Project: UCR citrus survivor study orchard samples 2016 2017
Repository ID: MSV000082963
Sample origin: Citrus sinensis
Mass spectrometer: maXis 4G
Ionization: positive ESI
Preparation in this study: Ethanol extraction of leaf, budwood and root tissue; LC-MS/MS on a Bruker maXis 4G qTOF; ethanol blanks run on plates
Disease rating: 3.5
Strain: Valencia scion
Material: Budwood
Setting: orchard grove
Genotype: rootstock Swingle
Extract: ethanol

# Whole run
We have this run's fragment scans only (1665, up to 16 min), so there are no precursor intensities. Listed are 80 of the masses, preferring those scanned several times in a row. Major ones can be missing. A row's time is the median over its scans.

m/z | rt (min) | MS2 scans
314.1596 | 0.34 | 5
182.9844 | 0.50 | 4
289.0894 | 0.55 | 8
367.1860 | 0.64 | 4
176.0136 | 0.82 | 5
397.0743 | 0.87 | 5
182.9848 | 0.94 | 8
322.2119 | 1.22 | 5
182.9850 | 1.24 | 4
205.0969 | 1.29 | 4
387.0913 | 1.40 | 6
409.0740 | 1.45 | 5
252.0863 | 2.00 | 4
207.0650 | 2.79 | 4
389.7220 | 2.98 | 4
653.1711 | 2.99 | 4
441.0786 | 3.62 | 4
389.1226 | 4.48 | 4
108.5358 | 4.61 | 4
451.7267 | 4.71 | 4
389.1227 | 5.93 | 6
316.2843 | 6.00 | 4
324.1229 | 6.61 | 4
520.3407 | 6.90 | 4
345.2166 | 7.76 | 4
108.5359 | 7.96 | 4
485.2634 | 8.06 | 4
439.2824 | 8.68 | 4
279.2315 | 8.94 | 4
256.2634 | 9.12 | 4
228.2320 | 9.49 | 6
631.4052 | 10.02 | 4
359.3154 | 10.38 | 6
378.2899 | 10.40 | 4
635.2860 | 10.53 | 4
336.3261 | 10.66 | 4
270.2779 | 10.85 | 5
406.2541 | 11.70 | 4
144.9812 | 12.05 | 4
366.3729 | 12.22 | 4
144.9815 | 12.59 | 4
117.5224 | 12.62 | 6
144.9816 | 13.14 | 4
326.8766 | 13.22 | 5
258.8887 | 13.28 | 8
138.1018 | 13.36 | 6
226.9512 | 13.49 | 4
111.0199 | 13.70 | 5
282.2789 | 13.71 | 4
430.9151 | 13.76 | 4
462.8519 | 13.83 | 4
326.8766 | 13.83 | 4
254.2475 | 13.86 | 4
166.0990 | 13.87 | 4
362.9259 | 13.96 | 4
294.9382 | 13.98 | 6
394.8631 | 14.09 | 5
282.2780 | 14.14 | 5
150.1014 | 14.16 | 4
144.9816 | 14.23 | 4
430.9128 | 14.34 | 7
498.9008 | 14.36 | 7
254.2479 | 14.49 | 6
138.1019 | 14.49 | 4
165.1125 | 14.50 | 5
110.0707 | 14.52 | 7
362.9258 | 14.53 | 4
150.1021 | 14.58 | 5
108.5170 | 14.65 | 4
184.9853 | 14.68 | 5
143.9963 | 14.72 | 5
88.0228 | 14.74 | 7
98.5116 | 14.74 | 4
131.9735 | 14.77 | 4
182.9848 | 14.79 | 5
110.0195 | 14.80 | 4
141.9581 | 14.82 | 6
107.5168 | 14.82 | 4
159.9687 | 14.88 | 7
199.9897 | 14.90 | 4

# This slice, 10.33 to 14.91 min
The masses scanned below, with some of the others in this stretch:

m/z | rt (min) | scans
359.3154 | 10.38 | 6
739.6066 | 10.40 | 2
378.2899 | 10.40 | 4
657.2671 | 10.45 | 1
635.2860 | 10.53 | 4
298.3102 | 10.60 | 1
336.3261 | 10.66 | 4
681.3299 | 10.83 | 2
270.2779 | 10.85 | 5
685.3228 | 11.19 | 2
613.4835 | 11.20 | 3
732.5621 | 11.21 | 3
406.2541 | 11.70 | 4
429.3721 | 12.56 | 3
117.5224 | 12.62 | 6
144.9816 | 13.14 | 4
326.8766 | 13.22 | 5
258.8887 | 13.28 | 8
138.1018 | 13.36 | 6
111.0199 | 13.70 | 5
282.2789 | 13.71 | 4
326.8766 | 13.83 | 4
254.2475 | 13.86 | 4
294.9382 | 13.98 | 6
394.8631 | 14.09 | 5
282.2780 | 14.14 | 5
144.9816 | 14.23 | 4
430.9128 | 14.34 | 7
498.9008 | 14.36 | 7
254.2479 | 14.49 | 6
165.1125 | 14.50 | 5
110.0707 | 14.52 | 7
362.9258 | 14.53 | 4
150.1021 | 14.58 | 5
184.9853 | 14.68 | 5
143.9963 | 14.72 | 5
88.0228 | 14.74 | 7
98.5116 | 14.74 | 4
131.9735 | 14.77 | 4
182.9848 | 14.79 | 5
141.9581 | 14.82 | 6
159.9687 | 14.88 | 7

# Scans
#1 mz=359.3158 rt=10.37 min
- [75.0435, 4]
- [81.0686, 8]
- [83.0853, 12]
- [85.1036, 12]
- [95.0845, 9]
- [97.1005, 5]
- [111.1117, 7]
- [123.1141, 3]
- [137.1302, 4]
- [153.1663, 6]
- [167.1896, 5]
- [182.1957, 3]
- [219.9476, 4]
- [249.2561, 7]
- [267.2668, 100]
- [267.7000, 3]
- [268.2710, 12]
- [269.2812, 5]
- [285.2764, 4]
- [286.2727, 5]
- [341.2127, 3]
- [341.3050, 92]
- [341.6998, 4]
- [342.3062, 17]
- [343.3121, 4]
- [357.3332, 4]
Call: Composition C21H43O4+; not identified further. Class: Glycerolipids.
Fragment ions: 341.3050 C21H41O3+ (loss of H2O); 269.2812 C18H37O+ (loss of C3H6O3); 267.2668 C18H35O+ (loss of C3H8O3); 249.2561 C18H33+; 97.1005 C7H13+; 95.0845 C7H11+; 83.0853 C6H11+; 81.0686 C6H9+; 75.0435 C3H7O2+

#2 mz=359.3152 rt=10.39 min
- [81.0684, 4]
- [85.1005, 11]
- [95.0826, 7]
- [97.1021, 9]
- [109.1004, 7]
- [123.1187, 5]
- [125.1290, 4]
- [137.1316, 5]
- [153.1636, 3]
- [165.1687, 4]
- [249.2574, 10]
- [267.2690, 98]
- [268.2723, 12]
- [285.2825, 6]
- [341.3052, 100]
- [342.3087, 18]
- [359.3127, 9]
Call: Composition C21H43O4+; not identified further. Class: Glycerolipids.
Fragment ions: 359.3127 C21H43O4+ (precursor); 341.3052 C21H41O3+ (loss of H2O); 267.2690 C18H35O+ (loss of C3H8O3); 249.2574 C18H33+; 137.1316 C10H17+; 109.1004 C8H13+; 97.1021 C7H13+; 85.1005 C6H13+

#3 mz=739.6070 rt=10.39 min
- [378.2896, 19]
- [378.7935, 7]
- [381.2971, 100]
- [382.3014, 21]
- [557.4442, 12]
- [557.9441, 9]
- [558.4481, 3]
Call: Composition C42H84NaO8+; not identified further.
Fragment ions: 557.4442 C32H61O7+

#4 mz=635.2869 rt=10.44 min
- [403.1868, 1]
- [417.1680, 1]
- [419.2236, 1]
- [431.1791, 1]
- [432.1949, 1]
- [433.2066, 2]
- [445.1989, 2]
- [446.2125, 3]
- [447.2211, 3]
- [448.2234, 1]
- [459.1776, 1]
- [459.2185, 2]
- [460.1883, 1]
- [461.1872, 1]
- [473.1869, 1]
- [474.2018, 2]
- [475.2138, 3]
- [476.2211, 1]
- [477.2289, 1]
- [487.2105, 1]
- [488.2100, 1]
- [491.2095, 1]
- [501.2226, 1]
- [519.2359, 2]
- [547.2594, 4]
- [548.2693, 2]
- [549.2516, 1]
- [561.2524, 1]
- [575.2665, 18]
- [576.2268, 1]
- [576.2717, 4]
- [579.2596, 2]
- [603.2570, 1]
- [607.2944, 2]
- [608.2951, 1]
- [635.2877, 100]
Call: Ion C37H39N4O6+, likely [M+H]+ of C37H38N4O6; structure open. Class: Tetrapyrroles and derivatives.
Fragment ions: 635.2877 C37H39N4O6+ (precursor); 607.2944 C36H39N4O5+ (loss of CO); 603.2570 C36H35N4O5+ (loss of CH4O); 579.2596 C34H35N4O5+ (loss of C3H4O); 575.2665 C35H35N4O4+ (loss of C2H4O2); 561.2524 C34H33N4O4+ (loss of C3H6O2); 549.2516 C33H33N4O4+ (loss of C4H6O2); 547.2594 C35H35N2O4+ (loss of C2H4N2O2); 519.2359 C32H31N4O3+; 501.2226 C31H33O6+; 446.2125 C31H28NO2+; 433.2066 C21H29N4O6+; 431.1791 C34H23+

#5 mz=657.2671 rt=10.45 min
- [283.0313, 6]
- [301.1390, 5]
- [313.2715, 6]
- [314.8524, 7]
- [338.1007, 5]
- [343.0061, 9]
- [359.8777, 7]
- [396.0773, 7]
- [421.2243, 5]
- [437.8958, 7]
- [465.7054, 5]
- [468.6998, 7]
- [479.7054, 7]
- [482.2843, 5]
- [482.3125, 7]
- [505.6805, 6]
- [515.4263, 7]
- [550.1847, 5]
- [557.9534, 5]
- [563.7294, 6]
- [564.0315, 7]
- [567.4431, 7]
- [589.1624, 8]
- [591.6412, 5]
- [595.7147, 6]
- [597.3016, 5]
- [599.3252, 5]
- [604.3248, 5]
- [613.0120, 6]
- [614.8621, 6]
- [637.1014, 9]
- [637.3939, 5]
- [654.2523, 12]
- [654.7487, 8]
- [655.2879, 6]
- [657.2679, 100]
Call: Elutes with scan 4, and the two masses fit one molecule, C37H38N4O6, as [M+H]+ there and [M+Na]+ here. So this ion is probably C37H38N4NaO6+.

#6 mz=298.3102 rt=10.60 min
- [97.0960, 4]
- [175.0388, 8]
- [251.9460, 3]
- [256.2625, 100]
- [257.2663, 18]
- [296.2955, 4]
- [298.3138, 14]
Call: Ion C19H40NO+, likely [M+H]+ of C19H39NO; structure open.
Candidates for C19H39NO [M+H]+, with the chance of each: Hexadecanoic acid propylamide, CCCCCCCCCCCCCCCC(=O)NCCC: 14%; not listed: 86%
Fragment ions: 256.2625 C16H34NO+ (loss of C3H6)

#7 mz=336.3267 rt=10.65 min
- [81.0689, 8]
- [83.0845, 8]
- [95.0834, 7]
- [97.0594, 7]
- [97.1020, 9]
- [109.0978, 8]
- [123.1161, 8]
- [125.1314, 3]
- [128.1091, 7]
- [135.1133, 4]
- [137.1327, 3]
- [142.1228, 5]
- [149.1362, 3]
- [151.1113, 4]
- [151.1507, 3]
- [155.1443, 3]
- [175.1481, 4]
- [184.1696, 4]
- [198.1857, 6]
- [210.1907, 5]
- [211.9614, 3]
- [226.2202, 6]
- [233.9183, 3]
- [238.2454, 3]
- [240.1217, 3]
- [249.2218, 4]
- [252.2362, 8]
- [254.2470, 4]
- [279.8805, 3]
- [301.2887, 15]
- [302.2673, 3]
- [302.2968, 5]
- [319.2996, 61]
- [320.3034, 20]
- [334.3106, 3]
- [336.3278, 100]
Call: Composition C22H42NO+; not identified further.
Fragment ions: 336.3278 C22H42NO+ (precursor); 319.2996 C22H39O+ (loss of NH3); 301.2887 C22H37+ (loss of H2O + NH3); 254.2470 C16H32NO+ (loss of C6H10); 249.2218 C17H29O+ (loss of C5H13N); 198.1857 C12H24NO+; 184.1696 C11H22NO+; 175.1481 C13H19+; 151.1113 C10H15O+; 142.1228 C8H16NO+; 137.1327 C10H17+; 125.1314 C9H17+; 123.1161 C9H15+; 97.1020 C7H13+; 83.0845 C6H11+; 81.0689 C6H9+

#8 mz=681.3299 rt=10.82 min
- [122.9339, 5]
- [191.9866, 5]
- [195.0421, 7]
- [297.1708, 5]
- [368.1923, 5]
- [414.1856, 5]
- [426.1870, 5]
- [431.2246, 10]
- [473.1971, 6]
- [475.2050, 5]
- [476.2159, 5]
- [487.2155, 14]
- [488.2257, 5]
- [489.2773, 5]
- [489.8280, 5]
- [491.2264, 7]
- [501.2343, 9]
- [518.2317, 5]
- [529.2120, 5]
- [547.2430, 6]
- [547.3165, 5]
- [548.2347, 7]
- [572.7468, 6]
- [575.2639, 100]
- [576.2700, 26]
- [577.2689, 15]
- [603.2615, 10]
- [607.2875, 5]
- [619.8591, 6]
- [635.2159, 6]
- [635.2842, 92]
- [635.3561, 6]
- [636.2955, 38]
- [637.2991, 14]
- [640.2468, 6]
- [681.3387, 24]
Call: Ion formula probably C39H45N4O7+.
Fragment ions: 635.2842 C37H39N4O6+ (loss of C2H6O); 607.2875 C36H39N4O5+ (loss of C3H6O2); 603.2615 C36H35N4O5+; 575.2639 C35H35N4O4+; 529.2120 C29H29N4O6+; 491.2264 C27H31N4O5+; 476.2159 C27H30N3O5+; 414.1856 C30H24NO+

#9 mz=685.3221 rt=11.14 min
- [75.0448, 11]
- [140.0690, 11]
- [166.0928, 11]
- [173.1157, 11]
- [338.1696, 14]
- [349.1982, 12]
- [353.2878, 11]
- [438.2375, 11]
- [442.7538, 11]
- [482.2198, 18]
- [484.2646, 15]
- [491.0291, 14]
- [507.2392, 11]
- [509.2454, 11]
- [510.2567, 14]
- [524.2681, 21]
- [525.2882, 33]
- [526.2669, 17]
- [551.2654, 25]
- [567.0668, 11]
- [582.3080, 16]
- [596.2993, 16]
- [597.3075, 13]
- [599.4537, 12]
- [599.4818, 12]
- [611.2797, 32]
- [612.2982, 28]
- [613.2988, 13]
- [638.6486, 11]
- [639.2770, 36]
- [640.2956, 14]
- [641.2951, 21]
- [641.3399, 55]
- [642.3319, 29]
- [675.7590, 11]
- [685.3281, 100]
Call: Best formula C36H41FN8O5 as [M+H]+; not identified further.
Fragment ions: 685.3281 C36H42FN8O5+ (precursor); 641.3399 C35H42FN8O3+ (loss of CO2); 641.2951 C34H38FN8O4+ (loss of C2H4O); 639.2770 C35H36FN6O5+ (loss of CH6N2); 612.2982 C35H39FN5O4+ (loss of CH3N3O); 611.2797 C34H36FN6O4+ (loss of C2H6N2O); 75.0448 C3H7O2+

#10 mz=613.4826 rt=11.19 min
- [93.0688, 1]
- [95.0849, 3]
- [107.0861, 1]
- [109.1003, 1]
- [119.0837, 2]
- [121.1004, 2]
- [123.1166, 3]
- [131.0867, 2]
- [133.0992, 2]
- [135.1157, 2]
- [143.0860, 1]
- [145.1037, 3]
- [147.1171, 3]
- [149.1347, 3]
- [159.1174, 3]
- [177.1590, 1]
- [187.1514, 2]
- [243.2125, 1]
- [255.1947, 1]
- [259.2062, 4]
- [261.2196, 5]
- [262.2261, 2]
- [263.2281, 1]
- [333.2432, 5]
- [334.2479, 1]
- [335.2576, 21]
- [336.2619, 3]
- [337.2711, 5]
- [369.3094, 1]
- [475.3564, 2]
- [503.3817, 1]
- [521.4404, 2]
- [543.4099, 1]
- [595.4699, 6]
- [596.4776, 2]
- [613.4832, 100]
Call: Ion C39H65O5+, likely [M+H]+ of C39H64O5; structure open. Class: Glycerolipids.
Fragment ions: 613.4832 C39H65O5+ (precursor); 595.4699 C39H63O4+ (loss of H2O); 337.2711 C21H37O3+; 335.2576 C21H35O3+; 333.2432 C21H33O3+; 261.2196 C18H29O+; 259.2062 C18H27O+; 255.1947 C15H27O3+; 243.2125 C18H27+; 159.1174 C12H15+; 147.1171 C11H15+; 143.0860 C11H11+; 135.1157 C10H15+; 131.0867 C10H11+; 123.1166 C9H15+; 121.1004 C9H13+; 109.1003 C8H13+; 107.0861 C8H11+; 95.0849 C7H11+; 93.0688 C7H9+

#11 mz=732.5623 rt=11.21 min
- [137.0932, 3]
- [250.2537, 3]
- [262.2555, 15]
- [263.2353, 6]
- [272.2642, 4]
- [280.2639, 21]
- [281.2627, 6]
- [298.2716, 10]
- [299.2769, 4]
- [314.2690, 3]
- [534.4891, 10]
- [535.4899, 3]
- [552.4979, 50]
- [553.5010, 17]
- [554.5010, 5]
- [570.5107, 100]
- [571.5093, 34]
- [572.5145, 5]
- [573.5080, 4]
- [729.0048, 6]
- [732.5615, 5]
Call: Ion C40H78NO10+, likely [M+H]+ of C40H77NO10; structure open. Class: Sphingolipids.
Fragment ions: 732.5615 C40H78NO10+ (precursor); 571.5093 C38H67O3+; 570.5107 C34H68NO5+; 552.4979 C34H66NO4+; 534.4891 C34H64NO3+; 298.2716 C18H36NO2+; 280.2639 C18H34NO+; 263.2353 C18H31O+

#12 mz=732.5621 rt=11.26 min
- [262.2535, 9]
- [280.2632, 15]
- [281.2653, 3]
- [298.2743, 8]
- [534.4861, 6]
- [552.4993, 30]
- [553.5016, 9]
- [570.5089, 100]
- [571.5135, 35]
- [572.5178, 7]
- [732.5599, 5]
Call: Ion C40H78NO10+, likely [M+H]+ of C40H77NO10; structure open. Class: Sphingolipids.
Fragment ions: 732.5599 C40H78NO10+ (precursor); 570.5089 C34H68NO5+; 552.4993 C34H66NO4+; 534.4861 C34H64NO3+; 298.2743 C18H36NO2+; 280.2632 C18H34NO+; 262.2535 C18H32N+

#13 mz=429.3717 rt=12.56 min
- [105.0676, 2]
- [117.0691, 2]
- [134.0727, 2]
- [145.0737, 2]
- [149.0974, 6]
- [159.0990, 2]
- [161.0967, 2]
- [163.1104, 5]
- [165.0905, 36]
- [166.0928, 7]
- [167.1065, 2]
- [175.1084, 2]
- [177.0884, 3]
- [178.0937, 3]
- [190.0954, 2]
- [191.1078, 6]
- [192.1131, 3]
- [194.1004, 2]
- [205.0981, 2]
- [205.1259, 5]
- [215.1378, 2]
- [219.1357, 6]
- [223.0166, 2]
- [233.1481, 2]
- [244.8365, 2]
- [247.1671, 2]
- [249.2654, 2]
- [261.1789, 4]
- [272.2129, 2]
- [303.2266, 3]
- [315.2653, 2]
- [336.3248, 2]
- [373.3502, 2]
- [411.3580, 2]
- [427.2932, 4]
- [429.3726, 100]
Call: Composition C29H49O2+; not identified further.
Fragment ions: 429.3726 C29H49O2+ (precursor); 411.3580 C29H47O+ (loss of H2O); 315.2653 C22H35O+; 247.1671 C16H23O2+; 219.1357 C14H19O2+; 191.1078 C12H15O2+; 167.1065 C10H15O2+; 165.0905 C10H13O2+; 163.1104 C11H15O+; 161.0967 C11H13O+; 117.0691 C9H9+

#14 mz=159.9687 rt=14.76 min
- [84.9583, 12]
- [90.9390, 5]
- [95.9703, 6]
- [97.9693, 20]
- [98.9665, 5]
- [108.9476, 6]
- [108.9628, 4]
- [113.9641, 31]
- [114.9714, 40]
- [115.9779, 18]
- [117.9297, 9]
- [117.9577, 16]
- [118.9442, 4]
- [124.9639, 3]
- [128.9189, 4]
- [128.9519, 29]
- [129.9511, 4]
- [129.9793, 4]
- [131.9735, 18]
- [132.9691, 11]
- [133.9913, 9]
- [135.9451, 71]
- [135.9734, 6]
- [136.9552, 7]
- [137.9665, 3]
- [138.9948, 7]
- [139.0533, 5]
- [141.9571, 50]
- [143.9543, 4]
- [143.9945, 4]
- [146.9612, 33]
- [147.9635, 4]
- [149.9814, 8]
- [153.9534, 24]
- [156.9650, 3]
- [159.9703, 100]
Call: Reads as inorganic or metal-containing ion.

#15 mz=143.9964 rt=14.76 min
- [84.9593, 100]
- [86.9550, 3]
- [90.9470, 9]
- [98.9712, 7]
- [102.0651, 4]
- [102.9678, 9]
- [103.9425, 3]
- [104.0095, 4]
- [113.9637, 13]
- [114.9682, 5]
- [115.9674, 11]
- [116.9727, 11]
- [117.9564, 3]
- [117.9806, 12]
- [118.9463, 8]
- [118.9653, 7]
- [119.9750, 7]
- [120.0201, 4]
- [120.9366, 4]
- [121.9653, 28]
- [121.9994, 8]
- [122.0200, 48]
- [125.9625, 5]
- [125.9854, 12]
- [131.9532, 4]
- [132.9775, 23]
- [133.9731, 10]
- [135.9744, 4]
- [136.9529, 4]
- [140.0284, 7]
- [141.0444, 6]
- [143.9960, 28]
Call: Reads as inorganic or metal-containing ion.

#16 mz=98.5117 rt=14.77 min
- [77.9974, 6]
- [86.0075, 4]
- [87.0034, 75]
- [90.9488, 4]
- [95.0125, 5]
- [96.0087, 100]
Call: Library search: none. Formula: undetermined.

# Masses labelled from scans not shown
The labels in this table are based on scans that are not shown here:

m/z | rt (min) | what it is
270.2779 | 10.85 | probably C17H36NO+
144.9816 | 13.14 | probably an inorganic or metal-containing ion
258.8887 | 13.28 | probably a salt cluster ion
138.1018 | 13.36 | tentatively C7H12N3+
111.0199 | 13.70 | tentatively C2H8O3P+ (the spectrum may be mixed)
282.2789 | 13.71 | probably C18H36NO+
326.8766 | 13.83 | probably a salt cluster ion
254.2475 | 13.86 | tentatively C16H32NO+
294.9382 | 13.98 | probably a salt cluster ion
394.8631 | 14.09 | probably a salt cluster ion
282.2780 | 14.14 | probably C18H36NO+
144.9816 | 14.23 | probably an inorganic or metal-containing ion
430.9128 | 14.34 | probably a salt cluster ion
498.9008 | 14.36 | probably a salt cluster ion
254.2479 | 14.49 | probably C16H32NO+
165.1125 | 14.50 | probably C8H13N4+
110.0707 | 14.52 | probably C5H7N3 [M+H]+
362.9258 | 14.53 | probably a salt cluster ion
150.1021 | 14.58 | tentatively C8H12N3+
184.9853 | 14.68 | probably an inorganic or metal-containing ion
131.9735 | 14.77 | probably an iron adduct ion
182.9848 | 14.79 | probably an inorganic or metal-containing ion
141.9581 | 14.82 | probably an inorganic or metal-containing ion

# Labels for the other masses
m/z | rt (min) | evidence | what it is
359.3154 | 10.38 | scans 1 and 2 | C21H43O4+
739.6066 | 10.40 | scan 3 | C42H84NaO8+
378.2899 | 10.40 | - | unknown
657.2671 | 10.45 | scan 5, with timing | probably [M+Na]+ of the molecule that gives 635.2860 (C37H38N4O6)
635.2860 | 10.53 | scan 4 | probably C37H38N4O6 [M+H]+
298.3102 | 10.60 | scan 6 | probably C19H39NO [M+H]+
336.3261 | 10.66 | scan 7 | C22H42NO+
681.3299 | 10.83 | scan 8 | tentatively C39H45N4O7+
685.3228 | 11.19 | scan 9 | probably C36H41FN8O5 [M+H]+
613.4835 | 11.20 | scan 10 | probably C39H64O5 [M+H]+
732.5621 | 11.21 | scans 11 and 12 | probably C40H77NO10 [M+H]+
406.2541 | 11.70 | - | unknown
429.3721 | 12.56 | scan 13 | C29H49O2+
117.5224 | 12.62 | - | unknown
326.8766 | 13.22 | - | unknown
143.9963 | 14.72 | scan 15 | probably an inorganic or metal-containing ion
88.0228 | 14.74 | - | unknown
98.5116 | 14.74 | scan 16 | unknown
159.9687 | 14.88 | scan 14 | probably an inorganic or metal-containing ion

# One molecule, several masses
- At 10.53 min, 2 masses probably come from one molecule, C37H38N4O6: 635.2860 [M+H]+ and 657.2671 [M+Na]+.